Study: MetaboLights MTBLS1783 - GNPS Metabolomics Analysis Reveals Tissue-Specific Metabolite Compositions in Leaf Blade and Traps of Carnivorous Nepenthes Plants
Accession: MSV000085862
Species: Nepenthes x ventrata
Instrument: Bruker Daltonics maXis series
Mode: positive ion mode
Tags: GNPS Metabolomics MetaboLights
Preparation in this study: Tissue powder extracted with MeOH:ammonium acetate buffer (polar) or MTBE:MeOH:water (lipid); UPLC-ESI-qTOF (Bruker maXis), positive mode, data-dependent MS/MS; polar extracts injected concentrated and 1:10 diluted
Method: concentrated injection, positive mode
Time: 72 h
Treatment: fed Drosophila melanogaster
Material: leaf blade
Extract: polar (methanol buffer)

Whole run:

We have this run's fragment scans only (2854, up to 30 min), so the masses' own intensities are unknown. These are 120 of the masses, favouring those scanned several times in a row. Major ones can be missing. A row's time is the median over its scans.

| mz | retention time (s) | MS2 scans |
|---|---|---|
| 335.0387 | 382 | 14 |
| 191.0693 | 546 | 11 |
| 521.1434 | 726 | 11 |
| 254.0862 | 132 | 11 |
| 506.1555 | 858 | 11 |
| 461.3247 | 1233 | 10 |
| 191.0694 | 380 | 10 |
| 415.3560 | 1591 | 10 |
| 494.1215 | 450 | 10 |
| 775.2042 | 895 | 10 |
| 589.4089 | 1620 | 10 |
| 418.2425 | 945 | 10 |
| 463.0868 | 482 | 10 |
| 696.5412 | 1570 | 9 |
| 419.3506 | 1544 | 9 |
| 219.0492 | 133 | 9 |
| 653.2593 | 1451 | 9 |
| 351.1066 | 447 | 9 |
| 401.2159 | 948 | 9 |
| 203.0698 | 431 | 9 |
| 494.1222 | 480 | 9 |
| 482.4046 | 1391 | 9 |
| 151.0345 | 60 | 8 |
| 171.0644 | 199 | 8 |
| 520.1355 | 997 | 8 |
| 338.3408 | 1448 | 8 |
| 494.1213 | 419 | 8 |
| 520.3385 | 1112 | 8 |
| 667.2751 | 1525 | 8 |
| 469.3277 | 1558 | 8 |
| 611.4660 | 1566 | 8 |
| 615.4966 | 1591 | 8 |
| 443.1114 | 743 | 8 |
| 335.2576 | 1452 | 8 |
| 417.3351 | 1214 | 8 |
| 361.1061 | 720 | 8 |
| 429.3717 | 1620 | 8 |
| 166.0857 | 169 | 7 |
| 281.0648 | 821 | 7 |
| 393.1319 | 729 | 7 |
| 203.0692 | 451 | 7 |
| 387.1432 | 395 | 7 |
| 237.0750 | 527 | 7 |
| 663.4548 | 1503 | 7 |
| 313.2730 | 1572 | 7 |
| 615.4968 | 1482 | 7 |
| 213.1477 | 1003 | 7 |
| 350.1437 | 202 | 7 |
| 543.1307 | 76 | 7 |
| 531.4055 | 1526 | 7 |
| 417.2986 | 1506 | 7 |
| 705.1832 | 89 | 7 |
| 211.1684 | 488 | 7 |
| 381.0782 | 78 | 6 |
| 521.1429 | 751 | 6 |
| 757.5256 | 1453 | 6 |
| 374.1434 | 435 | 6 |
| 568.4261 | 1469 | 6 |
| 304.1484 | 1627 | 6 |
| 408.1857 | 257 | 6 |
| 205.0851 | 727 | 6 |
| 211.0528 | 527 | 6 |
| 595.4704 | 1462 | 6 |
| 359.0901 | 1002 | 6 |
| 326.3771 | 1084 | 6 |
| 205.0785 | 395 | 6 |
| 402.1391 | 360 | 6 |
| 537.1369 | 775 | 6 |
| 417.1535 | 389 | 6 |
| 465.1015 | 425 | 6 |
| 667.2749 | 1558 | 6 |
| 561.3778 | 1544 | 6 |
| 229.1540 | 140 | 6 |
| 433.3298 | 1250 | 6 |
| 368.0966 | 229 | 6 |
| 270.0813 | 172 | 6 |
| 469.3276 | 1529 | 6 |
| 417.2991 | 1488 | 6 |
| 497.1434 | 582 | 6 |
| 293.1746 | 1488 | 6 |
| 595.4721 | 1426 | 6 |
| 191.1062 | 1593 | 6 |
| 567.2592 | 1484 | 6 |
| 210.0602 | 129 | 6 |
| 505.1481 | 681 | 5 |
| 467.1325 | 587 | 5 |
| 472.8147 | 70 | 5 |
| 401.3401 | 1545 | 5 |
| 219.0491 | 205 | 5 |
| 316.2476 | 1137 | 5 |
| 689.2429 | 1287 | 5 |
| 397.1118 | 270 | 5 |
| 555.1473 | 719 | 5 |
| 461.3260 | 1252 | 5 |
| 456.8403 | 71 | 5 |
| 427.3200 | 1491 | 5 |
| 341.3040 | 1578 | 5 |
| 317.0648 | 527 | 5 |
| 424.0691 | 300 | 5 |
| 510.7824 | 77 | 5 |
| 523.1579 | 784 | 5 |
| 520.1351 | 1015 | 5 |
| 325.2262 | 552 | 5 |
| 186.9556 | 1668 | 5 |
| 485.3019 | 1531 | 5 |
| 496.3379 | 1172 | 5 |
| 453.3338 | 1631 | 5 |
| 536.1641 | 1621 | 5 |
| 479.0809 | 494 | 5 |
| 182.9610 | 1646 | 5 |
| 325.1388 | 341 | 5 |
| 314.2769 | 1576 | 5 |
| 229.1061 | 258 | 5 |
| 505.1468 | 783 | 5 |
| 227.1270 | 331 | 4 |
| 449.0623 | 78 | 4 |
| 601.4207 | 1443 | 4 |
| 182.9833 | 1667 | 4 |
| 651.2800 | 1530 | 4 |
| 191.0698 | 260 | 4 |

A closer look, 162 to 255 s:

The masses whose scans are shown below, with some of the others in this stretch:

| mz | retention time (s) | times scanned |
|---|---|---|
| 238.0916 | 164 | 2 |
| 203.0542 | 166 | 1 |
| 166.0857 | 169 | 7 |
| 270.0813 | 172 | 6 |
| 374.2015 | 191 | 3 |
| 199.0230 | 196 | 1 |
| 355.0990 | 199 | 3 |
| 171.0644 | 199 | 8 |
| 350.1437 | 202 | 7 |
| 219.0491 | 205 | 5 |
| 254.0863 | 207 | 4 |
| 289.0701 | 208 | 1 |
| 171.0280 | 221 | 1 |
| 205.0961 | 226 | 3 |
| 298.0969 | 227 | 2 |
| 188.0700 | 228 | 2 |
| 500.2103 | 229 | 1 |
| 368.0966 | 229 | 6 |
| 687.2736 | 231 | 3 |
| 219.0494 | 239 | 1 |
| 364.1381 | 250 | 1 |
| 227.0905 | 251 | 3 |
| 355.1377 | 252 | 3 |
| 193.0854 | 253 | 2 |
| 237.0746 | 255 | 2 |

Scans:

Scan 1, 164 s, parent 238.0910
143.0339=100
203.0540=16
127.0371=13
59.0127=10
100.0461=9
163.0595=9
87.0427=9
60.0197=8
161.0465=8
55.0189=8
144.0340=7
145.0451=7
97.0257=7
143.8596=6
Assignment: C8H16NO7+; most likely C8H12O7 as [M+NH4]+. No structure assigned. A better scan would help confirm this. Estimated probability 0.93.
Peak assignments:
- m/z 59.0127 C2H3O2+
- m/z 143.0339 C6H7O4+
- m/z 163.0595 C6H11O5+ (C2H5NO2 lost)
- m/z 203.0540 C8H11O6+ (H2O + NH3 lost)

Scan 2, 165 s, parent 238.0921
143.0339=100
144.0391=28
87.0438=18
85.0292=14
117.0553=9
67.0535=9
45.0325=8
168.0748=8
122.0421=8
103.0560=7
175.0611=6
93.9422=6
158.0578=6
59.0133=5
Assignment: C8H16NO7+; most likely C8H12O7 as [M+NH4]+. No structure assigned. Estimated probability 0.94.
Peak assignments:
- m/z 45.0325 C2H5O+
- m/z 59.0133 C2H3O2+
- m/z 67.0535 C5H7+
- m/z 85.0292 C4H5O2+
- m/z 87.0438 C4H7O2+
- m/z 117.0553 C5H9O3+
- m/z 143.0339 C6H7O4+

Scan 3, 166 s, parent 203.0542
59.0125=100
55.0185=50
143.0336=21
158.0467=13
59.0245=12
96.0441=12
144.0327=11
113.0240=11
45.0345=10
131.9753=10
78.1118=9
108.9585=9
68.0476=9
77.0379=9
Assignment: Best ion formula, uncertain: C8H11O6+. Estimated probability 0.85.
Peak assignments:
- m/z 55.0185 C3H3O+
- m/z 59.0125 C2H3O2+
- m/z 77.0379 C6H5+
- m/z 113.0240 C5H5O3+ (C3H6O3 lost)
- m/z 143.0336 C6H7O4+ (C2H4O2 lost)
Possible structures for C8H10O6 [M+H]+ (probability):
- 5% O=C1OC(C(O)CO)C2=C1OCCO2
- 4% 3,5-dioxooctanedioic acid, O=C(O)CCC(=O)CC(=O)CC(=O)O
- 3% (2-hydroxy-1-prop-2-enoylperoxyethyl) prop-2-enoate, C=CC(=O)OOC(CO)OC(=O)C=C
- 88% something else

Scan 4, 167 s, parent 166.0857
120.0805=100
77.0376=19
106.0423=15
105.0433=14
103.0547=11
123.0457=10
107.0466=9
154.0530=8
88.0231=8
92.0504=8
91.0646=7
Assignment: C9H12NO2+; most likely C9H11NO2 as [M+H]+. No structure assigned. Estimated probability 0.99.
Peak assignments:
- m/z 77.0376 C6H5+ (C3H7NO2 lost)
- m/z 103.0547 C8H7+ (CH5NO2 lost)
- m/z 120.0805 C8H10N+ (CH2O2 lost)

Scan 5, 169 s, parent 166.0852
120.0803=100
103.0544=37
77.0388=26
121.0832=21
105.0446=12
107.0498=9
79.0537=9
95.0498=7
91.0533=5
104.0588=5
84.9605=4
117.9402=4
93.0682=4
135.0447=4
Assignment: Phenylalanine, NC(Cc1ccccc1)C(=O)O; C9H11NO2, [M+H]+. No standard was run. Estimated probability 0.91.
Peak assignments:
- m/z 77.0388 C6H5+ phenyl
- m/z 79.0537 C6H7+ from *c1ccccc1
- m/z 91.0533 C7H7+ benzyl/tropylium
- m/z 95.0498 C6H7O+ (C3H5NO lost)
- m/z 103.0544 C8H7+ (CH5NO2 lost)
- m/z 107.0498 C7H7O+ (C2H5NO lost)
- m/z 120.0803 C8H10N+ phenylalanine immonium
Possible structures for C9H11NO2 [M+H]+ (probability):
- 91% Phenylalanine, NC(Cc1ccccc1)C(=O)O
- 9% something else

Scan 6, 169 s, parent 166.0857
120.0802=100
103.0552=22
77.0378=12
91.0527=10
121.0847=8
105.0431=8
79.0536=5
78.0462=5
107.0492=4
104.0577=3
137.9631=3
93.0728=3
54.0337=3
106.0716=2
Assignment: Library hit: Phenylalanine; C9H11NO2; [M+H]+; NC(Cc1ccccc1)C(=O)O.
Peak assignments:
- m/z 77.0378 C6H5+ phenyl
- m/z 79.0536 C6H7+ from *c1ccccc1
- m/z 107.0492 C7H7O+ (C2H5NO lost)
- m/z 120.0802 C8H10N+ phenylalanine immonium

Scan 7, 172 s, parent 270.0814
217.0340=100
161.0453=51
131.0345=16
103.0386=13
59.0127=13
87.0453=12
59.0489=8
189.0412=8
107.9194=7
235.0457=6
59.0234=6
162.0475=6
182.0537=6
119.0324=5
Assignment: Small ions: 103.0386 C4H7O3+, 59.0489 C3H7O+, 59.0127 C2H3O2+. No formula scored well. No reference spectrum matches.

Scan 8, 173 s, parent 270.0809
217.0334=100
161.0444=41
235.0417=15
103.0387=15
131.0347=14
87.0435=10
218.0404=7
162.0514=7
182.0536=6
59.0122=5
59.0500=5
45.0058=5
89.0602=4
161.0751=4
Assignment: C8H16NO9+; most likely C8H12O9 as [M+NH4]+. No structure assigned. Estimated probability 0.91.
Peak assignments:
- m/z 59.0122 C2H3O2+
- m/z 59.0500 C3H7O+
- m/z 87.0435 C4H7O2+
- m/z 89.0602 C4H9O2+
- m/z 103.0387 C4H7O3+
- m/z 161.0444 C6H9O5+
- m/z 217.0334 C8H9O7+ (2 H2O + NH3 lost)

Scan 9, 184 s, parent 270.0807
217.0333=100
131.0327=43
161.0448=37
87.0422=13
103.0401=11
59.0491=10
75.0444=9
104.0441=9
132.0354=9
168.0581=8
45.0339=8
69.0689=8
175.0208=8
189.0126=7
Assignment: C8H16NO9+; most likely C8H12O9 as [M+NH4]+. No structure assigned. Estimated probability 0.90.
Peak assignments:
- m/z 45.0339 C2H5O+
- m/z 59.0491 C3H7O+
- m/z 69.0689 C5H9+
- m/z 75.0444 C3H7O2+
- m/z 131.0327 C5H7O4+
- m/z 161.0448 C6H9O5+
- m/z 217.0333 C8H9O7+ (2 H2O + NH3 lost)

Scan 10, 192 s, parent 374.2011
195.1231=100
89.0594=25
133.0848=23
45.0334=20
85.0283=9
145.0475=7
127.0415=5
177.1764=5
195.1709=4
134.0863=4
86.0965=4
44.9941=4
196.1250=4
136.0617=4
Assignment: Tentatively OCCOCCOCCOCCOC1OC(CO)C(O)C(O)C1O or a related isomer (C14H28O10, [M+NH4]+). Estimated probability 0.70.
Peak assignments:
- m/z 45.0334 C2H5O+
- m/z 85.0283 C4H5O2+
- m/z 89.0594 C4H9O2+
- m/z 133.0848 C6H13O3+
- m/z 195.1231 C8H19O5+

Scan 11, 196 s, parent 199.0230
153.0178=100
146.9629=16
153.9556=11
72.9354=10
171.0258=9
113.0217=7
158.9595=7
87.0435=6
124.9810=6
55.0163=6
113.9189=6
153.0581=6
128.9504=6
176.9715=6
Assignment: Ion formula C8H7O6+; adduct and structure open. Estimated probability 0.98.
Peak assignments:
- m/z 153.0178 C7H5O4+ (CH2O2 lost)

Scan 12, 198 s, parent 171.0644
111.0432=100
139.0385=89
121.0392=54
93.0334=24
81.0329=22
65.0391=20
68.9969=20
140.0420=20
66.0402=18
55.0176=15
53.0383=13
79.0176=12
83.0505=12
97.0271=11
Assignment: C8H11O4+; most likely C8H10O4 as [M+H]+. No structure assigned. Estimated probability 0.95.
Peak assignments:
- m/z 53.0383 C4H5+
- m/z 55.0176 C3H3O+
- m/z 65.0391 C5H5+
- m/z 68.9969 C3HO2+
- m/z 79.0176 C5H3O+ (C3H8O3 lost)
- m/z 81.0329 C5H5O+ (C3H6O3 lost)
- m/z 93.0334 C6H5O+ (C2H6O3 lost)
- m/z 111.0432 C6H7O2+ (C2H4O2 lost)
- m/z 139.0385 C7H7O3+ (CH4O lost)

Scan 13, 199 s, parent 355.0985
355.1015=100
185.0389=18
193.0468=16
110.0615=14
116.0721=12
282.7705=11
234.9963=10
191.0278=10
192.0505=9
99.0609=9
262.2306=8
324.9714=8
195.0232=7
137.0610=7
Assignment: Best ion formula, uncertain: C14H20NaO9+. A better scan would help confirm this.

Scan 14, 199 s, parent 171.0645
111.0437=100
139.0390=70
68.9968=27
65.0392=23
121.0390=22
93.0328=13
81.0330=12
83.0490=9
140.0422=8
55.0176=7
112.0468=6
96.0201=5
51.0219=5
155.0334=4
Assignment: C8H11O4+; most likely C8H10O4 as [M+H]+. No structure assigned. Estimated probability 0.98.
Peak assignments:
- m/z 51.0219 C4H3+
- m/z 55.0176 C3H3O+
- m/z 65.0392 C5H5+
- m/z 68.9968 C3HO2+
- m/z 81.0330 C5H5O+ (C3H6O3 lost)
- m/z 83.0490 C5H7O+ (C3H4O3 lost)
- m/z 93.0328 C6H5O+ (C2H6O3 lost)
- m/z 111.0437 C6H7O2+ (C2H4O2 lost)
- m/z 139.0390 C7H7O3+ (CH4O lost)

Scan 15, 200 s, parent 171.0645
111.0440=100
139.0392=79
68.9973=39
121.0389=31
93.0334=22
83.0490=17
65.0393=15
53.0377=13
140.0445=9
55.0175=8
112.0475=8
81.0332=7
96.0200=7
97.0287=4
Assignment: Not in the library, but it fragments like 2,6-Dimethoxy-4-methylphenol (COc1cc(C)cc(OC)c1O) offset by +1.9793 = +O -CH2. Likely C8H10O4, observed as [M+H]+. The link is tentative.
Peak assignments:
- m/z 53.0377 C4H5+
- m/z 55.0175 C3H3O+
- m/z 65.0393 C5H5+
- m/z 81.0332 C5H5O+ (C3H6O3 lost)
- m/z 83.0490 C5H7O+ (C3H4O3 lost)
- m/z 93.0334 C6H5O+ (C2H6O3 lost)
- m/z 97.0287 C5H5O2+ (C3H6O2 lost)
- m/z 111.0440 C6H7O2+ (C2H4O2 lost)
- m/z 139.0392 C7H7O3+ (CH4O lost)

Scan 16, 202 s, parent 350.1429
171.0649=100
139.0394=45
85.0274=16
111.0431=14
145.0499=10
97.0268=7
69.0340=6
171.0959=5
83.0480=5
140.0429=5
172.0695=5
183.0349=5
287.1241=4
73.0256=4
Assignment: C14H24NO9+; most likely C14H20O9 as [M+NH4]+. No structure assigned. Estimated probability 0.94.
Peak assignments:
- m/z 69.0340 C4H5O+
- m/z 83.0480 C5H7O+
- m/z 85.0274 C4H5O2+
- m/z 111.0431 C6H7O2+
- m/z 139.0394 C7H7O3+
- m/z 145.0499 C6H9O4+
- m/z 171.0649 C8H11O4+
Possible structures for C14H20O9 [M+NH4]+ (probability):
- 23% Koaburaside, COc1cc(OC2OC(CO)C(O)C(O)C2O)cc(OC)c1O
- 10% Leonuriside A, COc1cc(O)cc(OC)c1OC1OC(CO)C(O)C(O)C1O
- 5% COc1ccc(O)c(OC2OC(CO)C(O)C(O)C2O)c1OC
- 62% something else

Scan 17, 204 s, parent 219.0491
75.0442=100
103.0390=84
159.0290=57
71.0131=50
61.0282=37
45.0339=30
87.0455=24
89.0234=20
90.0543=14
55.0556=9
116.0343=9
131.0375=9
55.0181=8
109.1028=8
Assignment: C8H11O7+; most likely C8H10O7 as [M+H]+. No structure assigned. Estimated probability 0.86.
Peak assignments:
- m/z 45.0339 C2H5O+
- m/z 55.0181 C3H3O+
- m/z 61.0282 C2H5O2+
- m/z 71.0131 C3H3O2+
- m/z 75.0442 C3H7O2+
- m/z 89.0234 C3H5O3+
- m/z 103.0390 C4H7O3+
- m/z 159.0290 C6H7O5+ (C2H4O2 lost)

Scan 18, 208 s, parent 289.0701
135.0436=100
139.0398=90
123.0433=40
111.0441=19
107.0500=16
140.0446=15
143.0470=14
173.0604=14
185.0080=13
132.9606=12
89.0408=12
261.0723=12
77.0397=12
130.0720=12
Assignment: Ion formula C15H13O6+; adduct and structure open. A better scan would help confirm this.

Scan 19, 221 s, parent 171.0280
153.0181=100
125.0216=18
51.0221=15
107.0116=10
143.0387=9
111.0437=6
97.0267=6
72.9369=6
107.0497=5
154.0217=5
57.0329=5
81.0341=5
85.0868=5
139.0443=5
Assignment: C7H7O5+; most likely C7H6O5 as [M+H]+. No structure assigned. Estimated probability 0.95. Class: Benzene and substituted derivatives.
Peak assignments:
- m/z 51.0221 C4H3+
- m/z 57.0329 C3H5O+
- m/z 81.0341 C5H5O+ (C2H2O4 lost)
- m/z 153.0181 C7H5O4+ (H2O lost)

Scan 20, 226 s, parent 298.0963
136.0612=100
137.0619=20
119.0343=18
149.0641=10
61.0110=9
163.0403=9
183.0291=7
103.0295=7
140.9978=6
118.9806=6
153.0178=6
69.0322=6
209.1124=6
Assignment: Likely 5'-methylthioadenosine, CSCC1OC(n2cnc3c(N)ncnc32)C(O)C1O (C11H15N5O3S, [M+H]+). Estimated probability 0.70.
Peak assignments:
- m/z 61.0110 C2H5S+
- m/z 119.0343 C5H3N4+
- m/z 136.0612 C5H6N5+ protonated adenine
Possible structures for C11H15N5O3S [M+H]+ (probability):
- 70% 5'-methylthioadenosine, CSCC1OC(n2cnc3c(N)ncnc32)C(O)C1O
- 30% something else

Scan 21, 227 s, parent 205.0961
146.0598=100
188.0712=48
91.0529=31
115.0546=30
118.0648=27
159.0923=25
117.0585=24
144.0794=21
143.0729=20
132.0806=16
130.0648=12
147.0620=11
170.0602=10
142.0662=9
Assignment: Likely Tryptophan, NC(Cc1c[nH]c2ccccc12)C(=O)O (C11H12N2O2, [M+H]+). Estimated probability 0.82. Class: Indoles and derivatives.
Peak assignments:
- m/z 115.0546 C9H7+ (C2H6N2O2 lost)
- m/z 118.0648 C8H8N+ from *c1c[nH]c2ccccc12
- m/z 130.0648 C9H8N+ indolylmethyl (quinolinium)
- m/z 132.0806 C9H10N+ from *Cc1c[nH]c2ccccc12
- m/z 143.0729 C10H9N+•
- m/z 146.0598 C9H8NO+ (C2H5NO lost)
- m/z 159.0923 C10H11N2+ tryptophan immonium
- m/z 170.0602 C11H8NO+ (H2O + NH3 lost)
- m/z 188.0712 C11H10NO2+ (NH3 lost)
Possible structures for C11H12N2O2 [M+H]+ (probability):
- 82% Tryptophan, NC(Cc1c[nH]c2ccccc12)C(=O)O
- 18% something else

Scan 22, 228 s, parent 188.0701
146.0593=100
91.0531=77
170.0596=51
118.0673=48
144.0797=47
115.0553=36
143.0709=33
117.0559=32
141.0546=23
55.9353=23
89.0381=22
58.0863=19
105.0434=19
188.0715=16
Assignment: Appears at about the same time as scan 21, and the two masses fit one molecule, C11H12N2O2, as [M+H]+ there and [M+H-NH3]+ here. So this ion is probably C11H10NO2+.

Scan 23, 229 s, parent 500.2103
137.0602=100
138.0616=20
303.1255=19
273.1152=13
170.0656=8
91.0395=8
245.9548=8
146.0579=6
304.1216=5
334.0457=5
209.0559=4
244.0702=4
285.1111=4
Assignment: C23H34NO11+; most likely C23H30O11 as [M+NH4]+. No structure assigned. Estimated probability 0.94.
Peak assignments:
- m/z 91.0395 C3H7O3+
- m/z 137.0602 C8H9O2+
- m/z 170.0656 C4H12NO6+
- m/z 273.1152 C19H15NO+•
- m/z 303.1255 C20H17NO2+•
- m/z 304.1216 C9H22NO10+
Possible structures for C23H30O11 [M+NH4]+ (probability):
- 12% Hovetrichoside A, COc1cc(C(CO)C(OC2OC(CO)C(O)C(O)C2O)c2ccc(O)c(OC)c2)ccc1O
- 11% COc1cc(C(CO)C(O)c2ccc(OC3OC(CO)C(O)C(O)C3O)c(OC)c2)ccc1O
- 77% something else

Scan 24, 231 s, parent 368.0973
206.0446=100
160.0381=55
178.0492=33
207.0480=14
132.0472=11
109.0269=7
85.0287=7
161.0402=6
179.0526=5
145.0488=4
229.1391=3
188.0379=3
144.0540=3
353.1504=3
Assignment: C16H18NO9+; most likely C16H17NO9 as [M+H]+. No structure assigned. Estimated probability 0.96.
Peak assignments:
- m/z 85.0287 C4H5O2+
- m/z 145.0488 C6H9O4+
- m/z 160.0381 C9H6NO2+
- m/z 178.0492 C9H8NO3+
- m/z 206.0446 C10H8NO4+
Possible structures for C16H17NO9 [M+H]+ (probability):
- 16% Xanthurenate-8-O-glucoside, O=C(O)c1cc(O)c2cccc(OC3OC(CO)C(O)C(O)C3O)c2n1
- 84% something else

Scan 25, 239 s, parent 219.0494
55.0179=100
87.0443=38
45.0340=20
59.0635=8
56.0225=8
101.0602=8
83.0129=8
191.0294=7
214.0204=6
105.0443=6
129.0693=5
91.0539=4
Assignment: Best ion formula, uncertain: C8H11O7+. A better scan would help confirm this. Estimated probability 0.69.
Peak assignments:
- m/z 45.0340 C2H5O+
- m/z 55.0179 C3H3O+
- m/z 83.0129 C4H3O2+
- m/z 87.0443 C4H7O2+
- m/z 101.0602 C5H9O2+

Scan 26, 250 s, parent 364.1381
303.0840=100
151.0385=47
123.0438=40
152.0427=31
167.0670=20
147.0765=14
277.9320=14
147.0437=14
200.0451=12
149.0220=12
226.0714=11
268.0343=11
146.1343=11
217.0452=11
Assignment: Best ion formula, uncertain: C18H22NO7+. Estimated probability 0.59.
Peak assignments:
- m/z 123.0438 C7H7O2+
- m/z 147.0437 C9H7O2+
- m/z 151.0385 C8H7O3+
- m/z 226.0714 C10H12NO5+
- m/z 303.0840 C16H15O6+ (C2H7NO lost)

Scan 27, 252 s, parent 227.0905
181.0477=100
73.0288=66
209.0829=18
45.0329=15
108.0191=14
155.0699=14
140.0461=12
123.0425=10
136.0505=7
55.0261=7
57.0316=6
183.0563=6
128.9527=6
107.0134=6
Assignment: Ion formula C11H15O5+; adduct and structure open. A better scan would help confirm this.

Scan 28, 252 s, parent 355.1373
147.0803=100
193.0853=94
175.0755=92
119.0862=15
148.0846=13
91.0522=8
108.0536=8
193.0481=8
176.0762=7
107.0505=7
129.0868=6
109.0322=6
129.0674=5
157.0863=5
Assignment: C17H23O8+; most likely C17H22O8 as [M+H]+. No structure assigned. Estimated probability 0.81.
Peak assignments:
- m/z 119.0862 C9H11+
- m/z 147.0803 C10H11O+
- m/z 157.0863 C8H13O3+
- m/z 175.0755 C11H11O2+
- m/z 193.0481 C10H9O4+
- m/z 193.0853 C11H13O3+
Possible structures for C17H22O8 [M+H]+ (probability):
- 10% CC1CC(=O)c2c(O)cccc2C1OC1OC(CO)C(O)C(O)C1O
- 3% Cc1ccc(OC2OC(CO)C(O)C(O)C2O)c2c1CC(C)OC2=O (in silico)
- 87% something else

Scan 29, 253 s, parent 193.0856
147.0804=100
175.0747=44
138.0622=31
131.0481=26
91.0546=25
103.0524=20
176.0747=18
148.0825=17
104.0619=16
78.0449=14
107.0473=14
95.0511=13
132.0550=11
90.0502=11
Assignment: C11H13O3+; most likely C11H12O3 as [M+H]+. No structure assigned. A better scan would help confirm this. Estimated probability 0.74.
Peak assignments:
- m/z 91.0546 C7H7+
- m/z 104.0619 C8H8+•
- m/z 131.0481 C9H7O+ (C2H6O2 lost)
- m/z 147.0804 C10H11O+ (CH2O2 lost)
- m/z 175.0747 C11H11O2+ (H2O lost)

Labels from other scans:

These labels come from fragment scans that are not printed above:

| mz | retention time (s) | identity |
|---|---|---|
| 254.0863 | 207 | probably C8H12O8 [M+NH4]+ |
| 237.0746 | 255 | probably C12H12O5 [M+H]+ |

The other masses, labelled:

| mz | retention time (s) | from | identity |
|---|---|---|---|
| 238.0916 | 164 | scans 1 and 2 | probably C8H12O7 [M+NH4]+ |
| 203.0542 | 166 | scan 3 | tentatively C8H11O6+ |
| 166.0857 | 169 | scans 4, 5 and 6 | Phenylalanine, C9H11NO2 [M+H]+ |
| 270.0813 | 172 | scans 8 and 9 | probably C8H12O9 [M+NH4]+ |
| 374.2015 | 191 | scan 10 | tentatively OCCOCCOCCOCCOC1OC(CO)C(O)C(O)C1O or an isomer, C14H28O10 [M+NH4]+, usually a lab contaminant |
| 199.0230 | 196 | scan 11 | C8H7O6+ |
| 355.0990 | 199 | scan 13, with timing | probably [M+Na]+ of the molecule that gives 350.1437 (C14H20O9) |
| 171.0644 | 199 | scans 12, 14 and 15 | probably C8H10O4 [M+H]+ |
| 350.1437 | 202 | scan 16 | probably C14H20O9 [M+NH4]+ |
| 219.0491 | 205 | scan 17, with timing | probably [M+H-H2O]+ of the molecule that gives 254.0863 (C8H12O8) |
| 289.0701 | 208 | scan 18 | probably C15H13O6+ |
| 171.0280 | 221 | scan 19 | probably C7H6O5 [M+H]+ |
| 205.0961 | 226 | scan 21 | likely Tryptophan, C11H12N2O2 [M+H]+ |
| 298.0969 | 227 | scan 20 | likely 5'-methylthioadenosine, C11H15N5O3S [M+H]+ |
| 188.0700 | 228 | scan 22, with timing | probably [M+H-NH3]+ of the molecule that gives 205.0961 (likely Tryptophan) |
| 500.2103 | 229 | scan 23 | probably C23H30O11 [M+NH4]+ |
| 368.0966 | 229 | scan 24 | probably C16H17NO9 [M+H]+ |
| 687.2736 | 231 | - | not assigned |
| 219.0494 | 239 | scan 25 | tentatively C8H11O7+ |
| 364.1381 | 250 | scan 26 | tentatively C18H22NO7+ |
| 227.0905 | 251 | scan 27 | probably C11H15O5+ |
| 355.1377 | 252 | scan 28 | probably C17H22O8 [M+H]+ |
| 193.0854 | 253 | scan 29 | probably C11H12O3 [M+H]+ |

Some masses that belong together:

- At 202 s, 2 masses probably come from one molecule, C14H20O9: 350.1437 [M+NH4]+ and 355.0990 [M+Na]+.
- At 207 s, 2 masses probably come from one molecule, C8H12O8: 254.0863 [M+NH4]+ and 219.0491 [M+H-H2O]+.
- At 226 s, 2 masses probably come from one molecule, likely Tryptophan (C11H12N2O2): 205.0961 [M+H]+ and 188.0700 [M+H-NH3]+.